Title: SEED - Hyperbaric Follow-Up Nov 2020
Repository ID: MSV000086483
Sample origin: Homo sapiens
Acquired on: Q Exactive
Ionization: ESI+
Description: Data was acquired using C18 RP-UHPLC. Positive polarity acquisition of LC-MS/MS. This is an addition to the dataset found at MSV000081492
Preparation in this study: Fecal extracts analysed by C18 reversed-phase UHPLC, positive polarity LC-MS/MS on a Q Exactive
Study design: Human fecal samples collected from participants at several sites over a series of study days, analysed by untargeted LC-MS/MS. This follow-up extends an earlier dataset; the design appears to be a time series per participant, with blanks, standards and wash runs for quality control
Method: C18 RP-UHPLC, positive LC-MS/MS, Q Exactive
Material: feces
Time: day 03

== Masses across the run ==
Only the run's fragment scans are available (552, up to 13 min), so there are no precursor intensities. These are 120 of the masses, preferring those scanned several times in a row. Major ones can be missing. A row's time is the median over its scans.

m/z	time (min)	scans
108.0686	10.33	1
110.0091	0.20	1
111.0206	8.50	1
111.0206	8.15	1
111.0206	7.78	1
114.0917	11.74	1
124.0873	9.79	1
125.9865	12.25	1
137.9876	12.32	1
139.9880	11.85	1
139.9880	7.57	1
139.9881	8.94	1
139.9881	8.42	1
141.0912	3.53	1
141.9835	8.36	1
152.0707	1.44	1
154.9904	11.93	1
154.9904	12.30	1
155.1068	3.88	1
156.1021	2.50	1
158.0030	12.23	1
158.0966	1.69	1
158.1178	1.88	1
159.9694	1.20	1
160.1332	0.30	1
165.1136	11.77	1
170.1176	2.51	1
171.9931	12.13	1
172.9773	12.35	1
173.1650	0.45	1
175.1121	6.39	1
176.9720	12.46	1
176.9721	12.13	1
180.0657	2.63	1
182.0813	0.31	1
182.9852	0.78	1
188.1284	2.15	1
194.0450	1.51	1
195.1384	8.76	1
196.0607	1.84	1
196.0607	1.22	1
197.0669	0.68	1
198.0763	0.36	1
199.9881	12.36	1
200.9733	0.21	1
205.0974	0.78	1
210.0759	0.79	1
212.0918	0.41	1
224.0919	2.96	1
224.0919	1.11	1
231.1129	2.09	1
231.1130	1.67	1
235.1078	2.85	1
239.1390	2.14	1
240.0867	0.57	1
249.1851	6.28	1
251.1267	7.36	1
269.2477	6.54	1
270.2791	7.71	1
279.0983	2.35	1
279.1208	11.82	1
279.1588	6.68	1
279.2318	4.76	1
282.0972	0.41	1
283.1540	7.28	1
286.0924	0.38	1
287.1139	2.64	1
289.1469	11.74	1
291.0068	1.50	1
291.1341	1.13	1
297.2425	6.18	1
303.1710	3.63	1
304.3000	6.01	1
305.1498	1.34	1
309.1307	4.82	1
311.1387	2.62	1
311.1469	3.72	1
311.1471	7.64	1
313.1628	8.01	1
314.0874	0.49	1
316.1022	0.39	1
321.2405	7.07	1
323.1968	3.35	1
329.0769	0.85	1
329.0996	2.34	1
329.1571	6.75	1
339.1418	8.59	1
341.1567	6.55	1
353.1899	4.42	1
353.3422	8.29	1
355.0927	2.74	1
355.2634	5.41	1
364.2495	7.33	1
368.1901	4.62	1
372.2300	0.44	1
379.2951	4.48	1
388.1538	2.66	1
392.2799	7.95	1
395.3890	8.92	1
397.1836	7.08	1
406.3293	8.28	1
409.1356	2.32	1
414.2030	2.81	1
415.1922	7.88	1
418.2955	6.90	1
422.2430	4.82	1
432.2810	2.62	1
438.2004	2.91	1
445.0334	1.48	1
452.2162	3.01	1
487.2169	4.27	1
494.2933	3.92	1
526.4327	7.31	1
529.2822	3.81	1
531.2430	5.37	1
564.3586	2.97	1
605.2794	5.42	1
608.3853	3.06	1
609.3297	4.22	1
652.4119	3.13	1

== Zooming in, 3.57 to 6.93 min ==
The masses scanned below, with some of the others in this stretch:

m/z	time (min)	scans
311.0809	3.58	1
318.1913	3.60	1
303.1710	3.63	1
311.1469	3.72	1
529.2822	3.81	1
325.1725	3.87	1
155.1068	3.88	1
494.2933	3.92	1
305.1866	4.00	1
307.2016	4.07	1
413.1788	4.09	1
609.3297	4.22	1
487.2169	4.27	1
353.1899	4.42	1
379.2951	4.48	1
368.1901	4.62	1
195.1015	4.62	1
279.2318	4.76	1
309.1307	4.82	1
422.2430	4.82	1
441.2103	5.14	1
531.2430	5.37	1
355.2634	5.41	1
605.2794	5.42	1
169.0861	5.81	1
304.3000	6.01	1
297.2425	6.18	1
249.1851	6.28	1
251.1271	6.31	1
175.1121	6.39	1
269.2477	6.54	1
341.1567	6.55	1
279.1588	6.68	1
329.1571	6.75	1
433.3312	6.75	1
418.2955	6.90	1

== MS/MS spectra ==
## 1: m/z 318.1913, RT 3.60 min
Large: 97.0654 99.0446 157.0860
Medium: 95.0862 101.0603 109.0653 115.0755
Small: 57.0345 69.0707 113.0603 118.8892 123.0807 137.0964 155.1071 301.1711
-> Assigned product ions: 99.0446 C5H7O2+, 97.0654 C6H9O+. C15H28NO6+; most likely C15H24O6 as [M+NH4]+. No structure assigned. (p = 0.89)

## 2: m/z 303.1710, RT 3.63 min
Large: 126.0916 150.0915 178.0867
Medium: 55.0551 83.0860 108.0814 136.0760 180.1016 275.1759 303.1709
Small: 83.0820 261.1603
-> Fragments: 180.1016 C10H14NO2+, 178.0867 C10H12NO2+, 150.0915 C9H12NO+, 126.0916 C7H12NO+. Composition C17H23N2O3+; not identified further. (p = 0.99)

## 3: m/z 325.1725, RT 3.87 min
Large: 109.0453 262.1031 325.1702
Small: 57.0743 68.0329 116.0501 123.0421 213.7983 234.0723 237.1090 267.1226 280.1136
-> Citalopram, C20H21FN2O, [M+H]+, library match (level 2). SMILES CN(C)CCCC1(c2ccc(F)cc2)OCc2cc(C#N)ccc21. Belongs to Benzene and substituted derivatives.

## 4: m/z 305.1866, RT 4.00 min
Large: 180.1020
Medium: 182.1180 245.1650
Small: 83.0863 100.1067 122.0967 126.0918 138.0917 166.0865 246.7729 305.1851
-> Neutral losses: C2H4O2 to 245.1650. Tentative formulas, best first: C17H25N2O3+, score 0.68. The first would be C17H24N2O3 as [M+H]+. Assuming C17H25N2O3+: fragment formulas: 245.1650 C15H21N2O+, 182.1180 C10H16NO2+, 180.1020 C10H14NO2+, 166.0865 C9H12NO2+, 138.0917 C8H12NO+, 122.0967 C8H12N+. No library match.

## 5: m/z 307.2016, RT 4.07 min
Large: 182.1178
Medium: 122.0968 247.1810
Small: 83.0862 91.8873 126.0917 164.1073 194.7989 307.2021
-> Assigned product ions: 182.1178 C10H16NO2+, 122.0968 C8H12N+. Ion formula probably C17H27N2O3+. (p = 0.51)

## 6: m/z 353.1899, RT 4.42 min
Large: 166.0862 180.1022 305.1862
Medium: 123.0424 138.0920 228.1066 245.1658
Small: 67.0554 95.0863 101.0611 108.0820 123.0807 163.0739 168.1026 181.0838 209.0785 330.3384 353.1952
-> Neutral losses: CH4S to 305.1862. Small ions: 168.1026 C9H14NO2+, 138.0920 C8H12NO+. Tentative formulas, best first: C18H29N2O3S+, score 0.28. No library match.

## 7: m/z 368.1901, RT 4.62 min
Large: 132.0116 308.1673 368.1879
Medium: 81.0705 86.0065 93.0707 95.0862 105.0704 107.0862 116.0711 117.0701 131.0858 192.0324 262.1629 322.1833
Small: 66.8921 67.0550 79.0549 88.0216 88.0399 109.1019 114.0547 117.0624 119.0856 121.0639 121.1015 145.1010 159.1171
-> Fragment formulas: 322.1833 C18H28NO2S+, 132.0116 C4H6NO2S+, 116.0711 C5H10NO2+. C19H30NO4S+; most likely C19H29NO4S as [M+H]+. No structure assigned. (p = 0.89)

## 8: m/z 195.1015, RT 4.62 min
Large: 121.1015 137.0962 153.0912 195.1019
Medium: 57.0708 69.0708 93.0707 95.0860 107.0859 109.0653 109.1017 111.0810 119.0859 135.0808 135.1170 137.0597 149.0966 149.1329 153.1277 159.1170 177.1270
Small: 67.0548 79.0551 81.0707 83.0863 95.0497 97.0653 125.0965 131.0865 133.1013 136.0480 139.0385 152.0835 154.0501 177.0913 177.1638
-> Composition C11H15O3+; not identified further. (p = 1.00)

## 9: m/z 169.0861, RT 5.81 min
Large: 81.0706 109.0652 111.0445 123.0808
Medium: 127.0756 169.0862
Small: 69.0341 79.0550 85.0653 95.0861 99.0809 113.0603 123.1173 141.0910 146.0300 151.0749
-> Peaks explained: 127.0756 C7H11O2+, 111.0445 C6H7O2+, 109.0652 C7H9O+, 81.0706 C6H9+. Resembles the [M+H-H2O]+ spectrum of 3-hydroxy-4,6-nonadienoic acid (CCC=CC=CC(O)CC(=O)O, m/z 153.0910); the precursor differs by +O. That gives C9H13O3+. The scaffold is a hypothesis.

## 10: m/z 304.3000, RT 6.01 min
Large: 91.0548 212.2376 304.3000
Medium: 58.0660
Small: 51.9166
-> Assigned ions: 212.2376 C14H30N+, 91.0548 C7H7+, 58.0660 C3H8N+. Tentatively Benzododecinium, CCCCCCCCCCCC[N+](C)(C)Cc1ccccc1 or a related isomer (C21H38N, [M]+). (p = 0.69) Likely class: Benzene and substituted derivatives.

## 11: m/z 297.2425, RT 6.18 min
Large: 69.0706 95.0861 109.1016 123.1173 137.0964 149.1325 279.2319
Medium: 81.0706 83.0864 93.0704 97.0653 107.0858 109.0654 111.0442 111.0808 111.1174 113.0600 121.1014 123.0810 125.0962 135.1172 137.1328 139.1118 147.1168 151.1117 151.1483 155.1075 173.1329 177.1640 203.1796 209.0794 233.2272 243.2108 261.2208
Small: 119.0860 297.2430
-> Assigned product ions: 279.2319 C18H31O2+, 149.1325 C11H17+, 109.1016 C8H13+. Composition C18H33O3+; not identified further. (p = 1.00)

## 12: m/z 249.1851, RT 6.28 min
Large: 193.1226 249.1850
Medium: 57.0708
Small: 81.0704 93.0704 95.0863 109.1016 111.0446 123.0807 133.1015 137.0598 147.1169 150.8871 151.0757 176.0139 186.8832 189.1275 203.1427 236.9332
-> Neutral losses: C4H8 to 193.1226. Fragments: 193.1226 C12H17O2+, 137.0598 C8H9O2+, 109.1016 C8H13+, 57.0708 C4H9+. C16H25O2+; most likely C16H24O2 as [M+H]+. No structure assigned. (p = 0.88).
Chance of each structure for C16H24O2 [M+H]+: 30% 3',5'-Bis(tert-butyl)-4'-hydroxyacetophenone, CC(=O)c1cc(C(C)(C)C)c(O)c(C(C)(C)C)c1; 70% none of these

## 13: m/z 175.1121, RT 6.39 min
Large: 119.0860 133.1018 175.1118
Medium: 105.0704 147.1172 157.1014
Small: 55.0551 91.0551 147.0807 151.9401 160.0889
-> Fragment formulas: 133.1018 C10H13+, 119.0860 C9H11+. Composition C12H15O+; not identified further. (p = 1.00)

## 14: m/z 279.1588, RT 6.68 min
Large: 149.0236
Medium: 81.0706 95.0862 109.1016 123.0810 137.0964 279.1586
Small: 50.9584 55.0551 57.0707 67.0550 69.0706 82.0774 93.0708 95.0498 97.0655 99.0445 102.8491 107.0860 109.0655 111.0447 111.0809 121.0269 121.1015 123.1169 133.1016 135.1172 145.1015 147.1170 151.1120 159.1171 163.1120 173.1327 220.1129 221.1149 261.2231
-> Fragments: 149.0236 C8H5O3+, 137.0964 C9H13O+, 109.1016 C8H13+, 95.0862 C7H11+. Ion formula probably C16H23O4+. (p = 0.84). Likely class: Benzene and substituted derivatives.
Chance of each structure for C16H22O4 [M+H]+: 10% Dibutyl phthalate, CCCCOC(=O)c1ccccc1C(=O)OCCCC; 5% Butyl isobutyl phthalate, CCCCOC(=O)c1ccccc1C(=O)OCC(C)C; 85% none of these

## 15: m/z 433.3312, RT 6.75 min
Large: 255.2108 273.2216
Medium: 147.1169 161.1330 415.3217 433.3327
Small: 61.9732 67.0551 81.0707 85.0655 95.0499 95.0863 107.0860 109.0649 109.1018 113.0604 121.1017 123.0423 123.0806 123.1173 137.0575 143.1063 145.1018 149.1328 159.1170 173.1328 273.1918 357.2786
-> Fragment formulas: 273.2216 C19H29O+, 255.2108 C19H27+. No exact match. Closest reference: Tigogenin, CC1CCC2(OC1)OC1CC3C4CCC5CC(O)CCC5(C)C4CCC3(C)C1C2C ([M+H]+ 417.3363), shifted by +15.9949 (+O). So [M+H]+ of C27H44O4. The formula is firmer than the structure.

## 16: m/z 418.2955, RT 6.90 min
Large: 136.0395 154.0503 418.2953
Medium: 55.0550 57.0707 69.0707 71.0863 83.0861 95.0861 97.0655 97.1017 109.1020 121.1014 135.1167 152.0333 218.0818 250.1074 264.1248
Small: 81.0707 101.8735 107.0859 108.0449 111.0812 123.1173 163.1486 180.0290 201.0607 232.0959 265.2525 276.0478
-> Assigned ions: 154.0503 C7H8NO3+, 136.0395 C7H6NO2+. C25H40NO4+; most likely C25H39NO4 as [M+H]+. No structure assigned. (p = 0.92) Likely class: Benzene and substituted derivatives.

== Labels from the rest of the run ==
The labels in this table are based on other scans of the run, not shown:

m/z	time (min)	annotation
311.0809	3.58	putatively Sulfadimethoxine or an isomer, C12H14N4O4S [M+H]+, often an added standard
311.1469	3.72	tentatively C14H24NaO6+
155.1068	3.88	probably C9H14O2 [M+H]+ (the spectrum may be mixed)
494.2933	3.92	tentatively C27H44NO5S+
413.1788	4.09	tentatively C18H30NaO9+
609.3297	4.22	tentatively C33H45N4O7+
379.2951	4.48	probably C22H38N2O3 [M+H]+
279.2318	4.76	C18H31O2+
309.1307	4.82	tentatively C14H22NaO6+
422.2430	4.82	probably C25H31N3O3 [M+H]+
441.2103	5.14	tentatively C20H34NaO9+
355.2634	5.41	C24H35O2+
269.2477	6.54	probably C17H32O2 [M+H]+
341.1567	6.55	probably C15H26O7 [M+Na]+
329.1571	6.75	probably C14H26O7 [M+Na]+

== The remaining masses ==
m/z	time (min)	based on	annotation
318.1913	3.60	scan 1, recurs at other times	probably C15H24O6 [M+NH4]+ (perhaps background, or a peak's tail)
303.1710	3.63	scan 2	C17H23N2O3+
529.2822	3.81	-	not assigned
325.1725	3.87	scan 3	putatively Citalopram, C20H21FN2O [M+H]+
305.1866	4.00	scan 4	not assigned
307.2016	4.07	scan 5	tentatively C17H27N2O3+
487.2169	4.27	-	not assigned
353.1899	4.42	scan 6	not assigned
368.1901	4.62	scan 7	probably C19H29NO4S [M+H]+
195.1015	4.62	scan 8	C11H15O3+
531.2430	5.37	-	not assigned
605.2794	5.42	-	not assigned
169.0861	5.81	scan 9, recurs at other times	C9H13O3+ (perhaps background, or a peak's tail)
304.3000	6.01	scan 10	tentatively Benzododecinium or an isomer, C21H38N [M]+, usually a lab contaminant
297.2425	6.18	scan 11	C18H33O3+
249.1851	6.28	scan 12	probably C16H24O2 [M+H]+
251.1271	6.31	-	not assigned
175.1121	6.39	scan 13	C12H15O+
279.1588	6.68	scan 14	tentatively C16H23O4+
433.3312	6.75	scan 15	probably C27H44O4 [M+H]+
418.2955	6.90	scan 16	probably C25H39NO4 [M+H]+